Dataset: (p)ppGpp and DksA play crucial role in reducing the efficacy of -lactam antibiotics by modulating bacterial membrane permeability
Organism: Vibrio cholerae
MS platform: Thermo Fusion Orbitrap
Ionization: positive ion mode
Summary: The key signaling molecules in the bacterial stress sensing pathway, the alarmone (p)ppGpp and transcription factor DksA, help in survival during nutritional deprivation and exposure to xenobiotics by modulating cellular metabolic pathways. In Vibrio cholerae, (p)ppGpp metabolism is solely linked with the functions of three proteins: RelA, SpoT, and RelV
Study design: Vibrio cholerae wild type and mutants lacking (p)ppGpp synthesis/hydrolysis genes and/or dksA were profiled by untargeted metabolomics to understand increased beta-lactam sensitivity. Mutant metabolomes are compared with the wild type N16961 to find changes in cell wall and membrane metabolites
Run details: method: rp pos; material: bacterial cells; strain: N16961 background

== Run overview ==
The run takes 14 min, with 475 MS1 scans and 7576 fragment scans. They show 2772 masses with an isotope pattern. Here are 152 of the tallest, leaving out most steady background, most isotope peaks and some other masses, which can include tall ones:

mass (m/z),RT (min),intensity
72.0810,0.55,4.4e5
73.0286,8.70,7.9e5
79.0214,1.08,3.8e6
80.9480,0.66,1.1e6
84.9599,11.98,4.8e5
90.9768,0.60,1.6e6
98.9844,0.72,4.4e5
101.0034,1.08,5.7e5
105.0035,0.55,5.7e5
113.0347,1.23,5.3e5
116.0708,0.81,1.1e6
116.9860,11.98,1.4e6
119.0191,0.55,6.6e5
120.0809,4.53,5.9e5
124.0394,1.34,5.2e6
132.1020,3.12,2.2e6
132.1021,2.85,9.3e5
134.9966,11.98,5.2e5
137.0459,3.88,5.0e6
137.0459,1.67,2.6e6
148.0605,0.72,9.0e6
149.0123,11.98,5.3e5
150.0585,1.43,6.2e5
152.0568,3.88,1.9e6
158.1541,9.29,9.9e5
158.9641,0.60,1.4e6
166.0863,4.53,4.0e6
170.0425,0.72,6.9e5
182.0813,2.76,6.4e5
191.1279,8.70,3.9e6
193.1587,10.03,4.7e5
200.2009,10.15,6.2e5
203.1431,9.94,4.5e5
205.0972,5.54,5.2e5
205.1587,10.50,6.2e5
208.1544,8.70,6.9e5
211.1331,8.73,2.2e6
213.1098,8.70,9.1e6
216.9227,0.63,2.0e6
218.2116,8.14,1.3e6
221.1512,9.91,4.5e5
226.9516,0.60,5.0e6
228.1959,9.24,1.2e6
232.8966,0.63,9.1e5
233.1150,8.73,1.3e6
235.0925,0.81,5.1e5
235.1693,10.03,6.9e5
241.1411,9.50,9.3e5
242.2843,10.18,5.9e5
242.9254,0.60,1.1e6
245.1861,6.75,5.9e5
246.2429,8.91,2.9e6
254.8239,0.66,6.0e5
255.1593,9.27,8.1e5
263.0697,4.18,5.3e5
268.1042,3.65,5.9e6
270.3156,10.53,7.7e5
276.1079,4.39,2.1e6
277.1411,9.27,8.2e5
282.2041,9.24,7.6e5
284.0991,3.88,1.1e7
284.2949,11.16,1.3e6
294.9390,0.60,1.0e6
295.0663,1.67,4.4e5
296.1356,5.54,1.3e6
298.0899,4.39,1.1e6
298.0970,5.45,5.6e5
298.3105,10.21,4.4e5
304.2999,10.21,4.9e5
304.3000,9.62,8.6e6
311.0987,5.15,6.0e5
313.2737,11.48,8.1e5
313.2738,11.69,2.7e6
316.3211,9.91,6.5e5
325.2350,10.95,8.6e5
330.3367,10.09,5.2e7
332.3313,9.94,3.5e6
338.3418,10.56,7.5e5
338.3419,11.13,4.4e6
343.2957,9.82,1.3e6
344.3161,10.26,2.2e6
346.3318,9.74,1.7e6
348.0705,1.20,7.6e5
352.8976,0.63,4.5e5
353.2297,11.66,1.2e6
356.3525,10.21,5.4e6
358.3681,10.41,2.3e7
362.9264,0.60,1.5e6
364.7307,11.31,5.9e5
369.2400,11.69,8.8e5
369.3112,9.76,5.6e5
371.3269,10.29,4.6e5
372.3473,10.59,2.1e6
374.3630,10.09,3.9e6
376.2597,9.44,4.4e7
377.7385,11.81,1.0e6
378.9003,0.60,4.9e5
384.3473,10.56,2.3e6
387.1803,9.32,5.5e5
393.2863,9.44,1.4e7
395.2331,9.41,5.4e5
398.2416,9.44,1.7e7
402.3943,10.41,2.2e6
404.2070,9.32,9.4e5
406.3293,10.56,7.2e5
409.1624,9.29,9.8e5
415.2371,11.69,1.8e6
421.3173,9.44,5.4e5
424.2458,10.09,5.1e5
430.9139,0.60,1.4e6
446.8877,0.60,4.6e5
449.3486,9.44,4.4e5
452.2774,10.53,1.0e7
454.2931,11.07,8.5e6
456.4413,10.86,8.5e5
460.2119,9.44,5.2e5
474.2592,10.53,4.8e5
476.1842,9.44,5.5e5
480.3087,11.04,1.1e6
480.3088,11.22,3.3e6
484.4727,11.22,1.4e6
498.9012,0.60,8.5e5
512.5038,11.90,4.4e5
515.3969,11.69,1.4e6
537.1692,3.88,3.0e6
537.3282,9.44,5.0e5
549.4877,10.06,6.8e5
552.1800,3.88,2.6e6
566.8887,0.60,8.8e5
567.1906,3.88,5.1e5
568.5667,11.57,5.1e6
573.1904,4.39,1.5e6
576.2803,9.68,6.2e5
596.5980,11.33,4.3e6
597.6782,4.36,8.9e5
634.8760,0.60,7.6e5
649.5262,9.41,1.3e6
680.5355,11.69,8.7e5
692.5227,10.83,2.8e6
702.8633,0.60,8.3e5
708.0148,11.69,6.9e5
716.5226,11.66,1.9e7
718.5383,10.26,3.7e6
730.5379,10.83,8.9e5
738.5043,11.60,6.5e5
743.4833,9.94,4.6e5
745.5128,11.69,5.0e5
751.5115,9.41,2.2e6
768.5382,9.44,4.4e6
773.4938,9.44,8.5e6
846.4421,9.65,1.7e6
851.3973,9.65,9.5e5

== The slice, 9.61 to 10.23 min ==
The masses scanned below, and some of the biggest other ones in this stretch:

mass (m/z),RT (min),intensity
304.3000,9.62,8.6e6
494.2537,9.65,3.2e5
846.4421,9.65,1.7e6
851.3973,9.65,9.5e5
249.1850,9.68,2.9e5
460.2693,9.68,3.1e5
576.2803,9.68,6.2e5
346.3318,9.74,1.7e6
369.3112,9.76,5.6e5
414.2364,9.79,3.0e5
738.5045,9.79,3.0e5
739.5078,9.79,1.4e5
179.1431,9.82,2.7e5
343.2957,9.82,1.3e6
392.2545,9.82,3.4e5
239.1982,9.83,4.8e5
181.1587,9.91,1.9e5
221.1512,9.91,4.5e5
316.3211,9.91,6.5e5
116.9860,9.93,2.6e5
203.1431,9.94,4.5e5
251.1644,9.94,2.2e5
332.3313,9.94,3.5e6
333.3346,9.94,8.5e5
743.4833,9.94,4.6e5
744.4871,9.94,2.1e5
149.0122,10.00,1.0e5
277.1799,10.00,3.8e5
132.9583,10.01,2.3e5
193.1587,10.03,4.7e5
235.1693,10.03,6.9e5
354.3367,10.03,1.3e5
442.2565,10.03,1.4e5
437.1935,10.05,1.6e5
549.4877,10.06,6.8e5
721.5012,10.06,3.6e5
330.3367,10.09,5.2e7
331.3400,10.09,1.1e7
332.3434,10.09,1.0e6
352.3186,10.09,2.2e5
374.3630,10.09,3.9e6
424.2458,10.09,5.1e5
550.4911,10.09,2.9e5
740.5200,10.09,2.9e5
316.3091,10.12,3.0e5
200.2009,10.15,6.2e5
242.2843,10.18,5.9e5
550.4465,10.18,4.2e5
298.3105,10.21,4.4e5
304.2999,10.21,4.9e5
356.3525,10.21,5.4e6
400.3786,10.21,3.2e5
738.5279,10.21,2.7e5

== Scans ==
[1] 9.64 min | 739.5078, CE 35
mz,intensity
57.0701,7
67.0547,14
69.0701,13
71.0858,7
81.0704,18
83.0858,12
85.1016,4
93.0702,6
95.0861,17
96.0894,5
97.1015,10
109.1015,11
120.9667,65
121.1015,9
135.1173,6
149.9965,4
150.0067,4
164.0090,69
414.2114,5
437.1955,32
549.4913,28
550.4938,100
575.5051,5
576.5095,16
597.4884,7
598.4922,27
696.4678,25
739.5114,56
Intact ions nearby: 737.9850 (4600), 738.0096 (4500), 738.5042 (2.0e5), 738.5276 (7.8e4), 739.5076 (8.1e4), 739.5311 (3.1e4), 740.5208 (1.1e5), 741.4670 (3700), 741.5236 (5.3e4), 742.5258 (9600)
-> Ion formula C39H74NNaO8P+; adduct and structure open. What was isolated is the M+1 isotope of that ion.

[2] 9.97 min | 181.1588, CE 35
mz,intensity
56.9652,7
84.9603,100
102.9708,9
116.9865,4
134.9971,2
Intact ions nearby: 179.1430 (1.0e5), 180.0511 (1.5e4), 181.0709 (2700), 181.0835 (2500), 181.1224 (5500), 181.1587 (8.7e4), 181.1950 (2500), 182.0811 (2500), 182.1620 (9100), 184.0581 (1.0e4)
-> Ion formula C12H21O+; adduct and structure open. Another ion of the same compound would help confirm this. Some main peaks are unassigned, so the spectrum may be mixed.

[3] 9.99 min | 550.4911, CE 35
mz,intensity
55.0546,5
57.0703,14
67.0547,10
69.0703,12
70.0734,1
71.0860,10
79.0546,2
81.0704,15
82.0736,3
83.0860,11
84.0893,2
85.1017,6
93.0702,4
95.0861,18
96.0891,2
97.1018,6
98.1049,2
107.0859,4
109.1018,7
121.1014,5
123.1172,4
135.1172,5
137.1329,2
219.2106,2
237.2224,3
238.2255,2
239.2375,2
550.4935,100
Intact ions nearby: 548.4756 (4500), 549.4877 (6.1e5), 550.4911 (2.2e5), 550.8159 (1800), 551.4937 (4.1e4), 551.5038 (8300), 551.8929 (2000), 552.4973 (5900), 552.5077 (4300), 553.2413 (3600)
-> Best ion formula, uncertain: C35H65O4+.

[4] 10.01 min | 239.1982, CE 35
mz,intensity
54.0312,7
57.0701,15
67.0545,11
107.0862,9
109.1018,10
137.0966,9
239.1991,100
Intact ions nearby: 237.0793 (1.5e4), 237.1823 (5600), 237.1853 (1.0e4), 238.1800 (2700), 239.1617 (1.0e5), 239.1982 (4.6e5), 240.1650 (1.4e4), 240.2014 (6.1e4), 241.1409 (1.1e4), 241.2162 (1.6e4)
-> Best ion formula, uncertain: C13H28NaO2+. May be an in-source fragment. Confidence 0.67.
Peaks:
- 57.0701: C4H9+
- 67.0545: C5H7+
- 109.1018: C8H13+
- 239.1991: precursor

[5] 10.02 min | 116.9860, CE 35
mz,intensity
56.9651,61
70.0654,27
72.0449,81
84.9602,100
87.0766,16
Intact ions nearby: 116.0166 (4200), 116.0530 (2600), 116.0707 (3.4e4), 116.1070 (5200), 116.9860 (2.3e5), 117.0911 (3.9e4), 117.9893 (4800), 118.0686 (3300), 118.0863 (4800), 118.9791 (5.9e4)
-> Reads as inorganic or metal-containing ion. A better scan would help confirm this. Confidence 0.78.

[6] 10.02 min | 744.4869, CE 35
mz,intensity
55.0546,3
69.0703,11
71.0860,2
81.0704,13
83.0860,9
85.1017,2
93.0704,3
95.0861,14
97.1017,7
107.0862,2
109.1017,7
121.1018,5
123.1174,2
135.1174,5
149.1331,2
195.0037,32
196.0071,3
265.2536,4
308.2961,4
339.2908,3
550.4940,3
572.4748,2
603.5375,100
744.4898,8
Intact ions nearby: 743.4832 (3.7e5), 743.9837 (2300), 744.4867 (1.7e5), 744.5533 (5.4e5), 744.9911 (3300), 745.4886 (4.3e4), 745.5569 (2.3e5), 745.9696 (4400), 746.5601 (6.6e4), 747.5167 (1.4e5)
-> Ion formula C38H73NaO10P+; adduct and structure open. What was isolated is the M+1 isotope of that ion. The spectrum may be mixed.

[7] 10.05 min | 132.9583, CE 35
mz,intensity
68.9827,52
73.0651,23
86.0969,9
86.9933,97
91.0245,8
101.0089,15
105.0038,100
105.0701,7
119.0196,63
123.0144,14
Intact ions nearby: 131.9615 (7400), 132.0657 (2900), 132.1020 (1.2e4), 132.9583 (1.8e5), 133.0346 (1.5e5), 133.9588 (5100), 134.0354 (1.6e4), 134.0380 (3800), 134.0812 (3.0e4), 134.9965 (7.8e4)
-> No annotation.

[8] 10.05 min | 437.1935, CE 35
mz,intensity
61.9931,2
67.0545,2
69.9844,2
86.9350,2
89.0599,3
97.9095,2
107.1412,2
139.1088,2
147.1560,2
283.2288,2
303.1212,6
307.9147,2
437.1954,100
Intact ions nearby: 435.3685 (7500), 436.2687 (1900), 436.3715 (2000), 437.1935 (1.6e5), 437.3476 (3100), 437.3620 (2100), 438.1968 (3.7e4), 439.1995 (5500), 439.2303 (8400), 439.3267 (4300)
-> Best ion formula, uncertain: C24H30NaO6+. A better scan would help confirm this.

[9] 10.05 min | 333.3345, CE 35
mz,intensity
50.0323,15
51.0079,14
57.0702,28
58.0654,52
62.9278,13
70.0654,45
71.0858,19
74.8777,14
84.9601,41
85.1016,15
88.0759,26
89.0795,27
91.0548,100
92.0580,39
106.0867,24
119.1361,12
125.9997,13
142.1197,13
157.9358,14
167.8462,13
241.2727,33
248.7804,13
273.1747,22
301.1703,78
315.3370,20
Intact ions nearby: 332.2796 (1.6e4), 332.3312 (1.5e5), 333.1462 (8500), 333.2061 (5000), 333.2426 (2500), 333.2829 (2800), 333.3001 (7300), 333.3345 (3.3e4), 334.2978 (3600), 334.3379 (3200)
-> Ion formula C23H42N+; adduct and structure open. What was isolated is the M+1 isotope of that ion.

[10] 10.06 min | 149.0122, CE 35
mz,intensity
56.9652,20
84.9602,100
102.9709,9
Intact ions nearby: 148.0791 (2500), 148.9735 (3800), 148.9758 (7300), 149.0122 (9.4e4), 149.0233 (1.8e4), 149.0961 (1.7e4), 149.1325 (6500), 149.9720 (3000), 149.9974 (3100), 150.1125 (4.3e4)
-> Probably not a sample metabolite as such: calcium adduct ion, CaC3H9O4+. Confidence 0.96.

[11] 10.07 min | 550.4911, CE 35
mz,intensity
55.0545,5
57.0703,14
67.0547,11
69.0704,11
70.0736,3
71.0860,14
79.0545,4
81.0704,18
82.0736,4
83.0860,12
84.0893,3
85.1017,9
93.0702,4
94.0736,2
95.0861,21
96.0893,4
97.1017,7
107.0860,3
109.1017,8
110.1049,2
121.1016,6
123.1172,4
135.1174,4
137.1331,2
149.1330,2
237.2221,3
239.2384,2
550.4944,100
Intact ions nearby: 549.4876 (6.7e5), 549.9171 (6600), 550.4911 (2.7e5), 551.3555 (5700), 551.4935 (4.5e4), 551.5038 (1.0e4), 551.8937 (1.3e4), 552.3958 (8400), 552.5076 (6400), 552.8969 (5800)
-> Best ion formula, uncertain: C35H65O4+.

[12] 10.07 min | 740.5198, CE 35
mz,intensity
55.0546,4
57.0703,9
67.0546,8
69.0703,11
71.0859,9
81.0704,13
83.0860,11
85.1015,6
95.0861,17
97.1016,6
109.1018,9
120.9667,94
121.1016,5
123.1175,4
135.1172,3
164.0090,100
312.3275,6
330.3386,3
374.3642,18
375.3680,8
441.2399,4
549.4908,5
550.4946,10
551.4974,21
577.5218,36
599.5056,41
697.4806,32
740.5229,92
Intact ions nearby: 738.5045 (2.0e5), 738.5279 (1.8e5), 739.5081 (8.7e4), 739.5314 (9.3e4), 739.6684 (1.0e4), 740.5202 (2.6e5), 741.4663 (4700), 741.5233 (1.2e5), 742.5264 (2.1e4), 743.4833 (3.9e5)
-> Ion C39H76NNaO8P+, likely [M+Na]+ of C39H76NO8P; structure open. Confidence 0.86. Class: Glycerophospholipids.
Peaks:
- 57.0703: C4H9+
- 67.0546: C5H7+
- 69.0703: C5H9+
- 71.0859: C5H11+
- 81.0704: C6H9+
- 83.0860: C6H11+
- 85.1015: C6H13+
- 95.0861: C7H11+
- 97.1016: C7H13+
- 109.1018: C8H13+
- 121.1016: C9H13+
- 164.0090: C2H8NNaO4P+
- 312.3275: C20H42NO+
- 374.3642: C22H48NO3+
- 441.2399: C21H39NaO6P+
- 549.4908: C35H65O4+
- 577.5218: C37H69O4+
- 599.5056: C37H68NaO4+
- 697.4806: C37H71NaO8P+ (loss of C2H5N)
- 740.5229: precursor

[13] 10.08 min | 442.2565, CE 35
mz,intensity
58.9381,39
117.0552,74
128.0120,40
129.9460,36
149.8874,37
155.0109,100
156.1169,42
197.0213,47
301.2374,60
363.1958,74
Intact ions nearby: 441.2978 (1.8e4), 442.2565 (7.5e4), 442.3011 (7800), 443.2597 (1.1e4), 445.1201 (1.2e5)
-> Best ion formula, uncertain: C19H41NO8P+. Confidence 0.53.
Peaks:
- 117.0552: C5H9O3+
- 155.0109: C3H8O5P+
- 197.0213: C5H10O6P+
- 363.1958: C17H32O6P+

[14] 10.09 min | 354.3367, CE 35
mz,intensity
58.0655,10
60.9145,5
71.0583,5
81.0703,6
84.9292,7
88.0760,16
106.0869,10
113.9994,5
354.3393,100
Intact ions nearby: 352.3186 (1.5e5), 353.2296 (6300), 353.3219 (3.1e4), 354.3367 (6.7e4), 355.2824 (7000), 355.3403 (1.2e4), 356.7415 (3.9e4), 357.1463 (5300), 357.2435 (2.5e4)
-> Best ion formula, uncertain: C22H44NO2+. Confidence 0.82.
Candidates, with the chance of each:
- N,N-bis(2-hydroxyethyl)octadecanamide, CCCCCCCCCCCCCCCCCC(=O)N(CCO)CCO as [M+H-H2O]+ 0.10
- 1-(dimethylamino)icosane-2,3-dione, CCCCCCCCCCCCCCCCCC(=O)C(=O)CN(C)C as [M+H]+ 0.07
- something else 0.83
Peaks:
- 58.0655: C3H8N+
- 81.0703: C6H9+
- 88.0760: C4H10NO+
- 106.0869: C4H12NO2+
- 354.3393: precursor

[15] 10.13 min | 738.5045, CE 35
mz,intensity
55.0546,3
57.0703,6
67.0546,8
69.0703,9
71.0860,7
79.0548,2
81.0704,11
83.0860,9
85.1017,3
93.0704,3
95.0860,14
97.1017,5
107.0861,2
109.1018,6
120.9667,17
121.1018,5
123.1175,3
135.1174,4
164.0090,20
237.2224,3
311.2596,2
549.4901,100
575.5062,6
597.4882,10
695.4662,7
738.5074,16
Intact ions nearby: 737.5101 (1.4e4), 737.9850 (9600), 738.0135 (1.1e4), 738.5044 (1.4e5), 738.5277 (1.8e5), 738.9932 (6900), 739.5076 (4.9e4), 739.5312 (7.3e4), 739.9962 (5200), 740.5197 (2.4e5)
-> Ion C39H74NNaO8P+, likely [M+Na]+ of C39H74NO8P; structure open. Confidence 0.76. The spectrum may be mixed.
Peaks:
- 57.0703: C4H9+
- 67.0546: C5H7+
- 69.0703: C5H9+
- 71.0860: C5H11+
- 81.0704: C6H9+
- 83.0860: C6H11+
- 95.0860: C7H11+
- 97.1017: C7H13+
- 109.1018: C8H13+
- 121.1018: C9H13+
- 164.0090: C2H8NNaO4P+
- 549.4901: C35H65O4+
- 575.5062: C37H67O4+
- 695.4662: C37H69NaO8P+ (loss of C2H5N)
- 738.5074: precursor

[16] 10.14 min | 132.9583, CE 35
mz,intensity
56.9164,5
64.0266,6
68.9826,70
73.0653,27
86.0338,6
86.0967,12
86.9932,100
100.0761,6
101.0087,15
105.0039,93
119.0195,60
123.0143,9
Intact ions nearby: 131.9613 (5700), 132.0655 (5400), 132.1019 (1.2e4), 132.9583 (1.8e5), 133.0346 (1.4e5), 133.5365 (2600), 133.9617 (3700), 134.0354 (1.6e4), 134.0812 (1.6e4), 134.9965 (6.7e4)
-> Unassigned.

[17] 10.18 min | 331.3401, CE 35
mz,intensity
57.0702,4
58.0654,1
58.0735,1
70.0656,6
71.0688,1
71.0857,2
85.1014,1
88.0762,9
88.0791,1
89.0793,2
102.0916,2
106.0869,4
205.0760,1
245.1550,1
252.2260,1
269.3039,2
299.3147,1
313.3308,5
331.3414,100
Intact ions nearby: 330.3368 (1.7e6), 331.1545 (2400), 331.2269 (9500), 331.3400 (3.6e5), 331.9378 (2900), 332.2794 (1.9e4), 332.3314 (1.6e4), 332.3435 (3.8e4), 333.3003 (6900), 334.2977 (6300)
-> Ion formula C20H44NO2+; adduct and structure open. What was isolated is the M+1 isotope of that ion. Confidence 0.95.

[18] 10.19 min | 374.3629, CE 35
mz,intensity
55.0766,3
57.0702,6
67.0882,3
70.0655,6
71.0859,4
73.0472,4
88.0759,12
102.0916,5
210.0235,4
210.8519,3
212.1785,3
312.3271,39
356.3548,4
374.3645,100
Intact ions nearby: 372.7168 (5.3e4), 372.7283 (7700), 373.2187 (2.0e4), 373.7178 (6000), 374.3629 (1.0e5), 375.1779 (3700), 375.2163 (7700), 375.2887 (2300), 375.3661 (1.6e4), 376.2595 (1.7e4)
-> [M+H]+ of C22H47NO3; a weak lead is 2-[hexadecyl-[2-(2-hydroxyethoxy)ethyl]amino]ethanol, CCCCCCCCCCCCCCCCN(CCO)CCOCCO or something close to it. Confidence 0.59.
Peaks:
- 57.0702: C4H9+
- 70.0655: C4H8N+
- 71.0859: C5H11+
- 88.0759: C4H10NO+
- 102.0916: C5H12NO+
- 312.3271: C20H42NO+ (loss of C2H6O2)
- 356.3548: C22H46NO2+ (loss of H2O)
- 374.3645: precursor

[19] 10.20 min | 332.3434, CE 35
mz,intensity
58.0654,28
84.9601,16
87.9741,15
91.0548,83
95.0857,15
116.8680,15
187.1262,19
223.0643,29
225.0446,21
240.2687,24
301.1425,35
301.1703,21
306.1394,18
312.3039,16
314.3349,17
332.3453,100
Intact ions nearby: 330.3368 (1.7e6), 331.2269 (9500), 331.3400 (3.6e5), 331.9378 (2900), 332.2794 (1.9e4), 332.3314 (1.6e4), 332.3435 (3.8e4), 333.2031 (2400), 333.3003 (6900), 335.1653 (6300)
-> Best ion formula, uncertain: C20H44NO2+. What was isolated is the M+2 isotope of that ion. The spectrum may be mixed.

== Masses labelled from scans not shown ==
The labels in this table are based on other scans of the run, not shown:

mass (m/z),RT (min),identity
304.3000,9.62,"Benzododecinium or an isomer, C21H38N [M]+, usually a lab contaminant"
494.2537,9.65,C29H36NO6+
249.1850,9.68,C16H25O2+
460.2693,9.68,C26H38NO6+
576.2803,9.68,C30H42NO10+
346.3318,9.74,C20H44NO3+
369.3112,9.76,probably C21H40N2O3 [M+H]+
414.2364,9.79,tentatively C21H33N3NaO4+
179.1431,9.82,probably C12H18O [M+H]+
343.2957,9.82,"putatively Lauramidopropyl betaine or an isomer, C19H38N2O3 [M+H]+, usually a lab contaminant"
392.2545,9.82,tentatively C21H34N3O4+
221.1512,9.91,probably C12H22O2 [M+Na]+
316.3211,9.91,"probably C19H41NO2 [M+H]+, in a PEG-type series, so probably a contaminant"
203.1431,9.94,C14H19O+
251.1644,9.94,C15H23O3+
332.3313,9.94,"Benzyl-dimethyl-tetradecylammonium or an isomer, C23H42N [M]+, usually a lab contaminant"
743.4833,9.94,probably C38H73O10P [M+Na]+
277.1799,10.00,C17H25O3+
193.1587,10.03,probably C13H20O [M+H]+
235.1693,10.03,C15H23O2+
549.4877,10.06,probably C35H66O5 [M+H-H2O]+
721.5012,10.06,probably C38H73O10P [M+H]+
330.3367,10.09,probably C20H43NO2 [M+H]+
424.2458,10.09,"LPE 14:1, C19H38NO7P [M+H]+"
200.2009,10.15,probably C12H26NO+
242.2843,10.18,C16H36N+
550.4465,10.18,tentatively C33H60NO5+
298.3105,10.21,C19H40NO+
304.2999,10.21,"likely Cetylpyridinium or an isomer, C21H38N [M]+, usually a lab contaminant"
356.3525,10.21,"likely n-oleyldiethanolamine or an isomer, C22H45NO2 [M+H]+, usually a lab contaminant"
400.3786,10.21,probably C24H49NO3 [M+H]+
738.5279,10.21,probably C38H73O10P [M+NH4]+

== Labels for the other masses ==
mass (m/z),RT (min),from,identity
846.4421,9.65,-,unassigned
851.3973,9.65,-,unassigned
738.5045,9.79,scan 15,probably C39H74NO8P [M+Na]+ (the spectrum may be mixed)
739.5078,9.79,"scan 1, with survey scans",probably an isotope peak of 738.5045
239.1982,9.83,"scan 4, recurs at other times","tentatively C13H28NaO2+ (perhaps background, or a peak's tail)"
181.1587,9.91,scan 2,probably C12H21O+ (the spectrum may be mixed)
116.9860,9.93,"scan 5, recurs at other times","probably an inorganic or metal-containing ion (perhaps background, or a peak's tail)"
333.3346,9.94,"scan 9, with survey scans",probably an isotope peak of 332.3313
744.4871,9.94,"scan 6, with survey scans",probably an isotope peak of 743.4833
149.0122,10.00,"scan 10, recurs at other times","probably a calcium adduct ion (perhaps background, or a peak's tail)"
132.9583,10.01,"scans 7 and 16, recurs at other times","unassigned (perhaps background, or a peak's tail)"
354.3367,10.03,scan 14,tentatively C22H44NO2+
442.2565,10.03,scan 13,tentatively C19H41NO8P+
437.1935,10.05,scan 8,tentatively C24H30NaO6+
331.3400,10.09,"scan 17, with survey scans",probably an isotope peak of 330.3367
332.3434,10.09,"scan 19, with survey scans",probably an isotope peak of 330.3367
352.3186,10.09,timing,probably [M+Na]+ of the molecule that gives 330.3367 (C20H43NO2)
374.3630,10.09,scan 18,"tentatively 2-[hexadecyl-[2-(2-hydroxyethoxy)ethyl]amino]ethanol or an isomer, C22H47NO3 [M+H]+, usually a lab contaminant"
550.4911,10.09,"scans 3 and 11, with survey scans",probably an isotope peak of 549.4877
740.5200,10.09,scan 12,probably C39H76NO8P [M+Na]+
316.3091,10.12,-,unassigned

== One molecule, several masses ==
- At 10.09 min, 2 masses probably come from one molecule, C20H43NO2: 330.3367 [M+H]+ and 352.3186 [M+Na]+.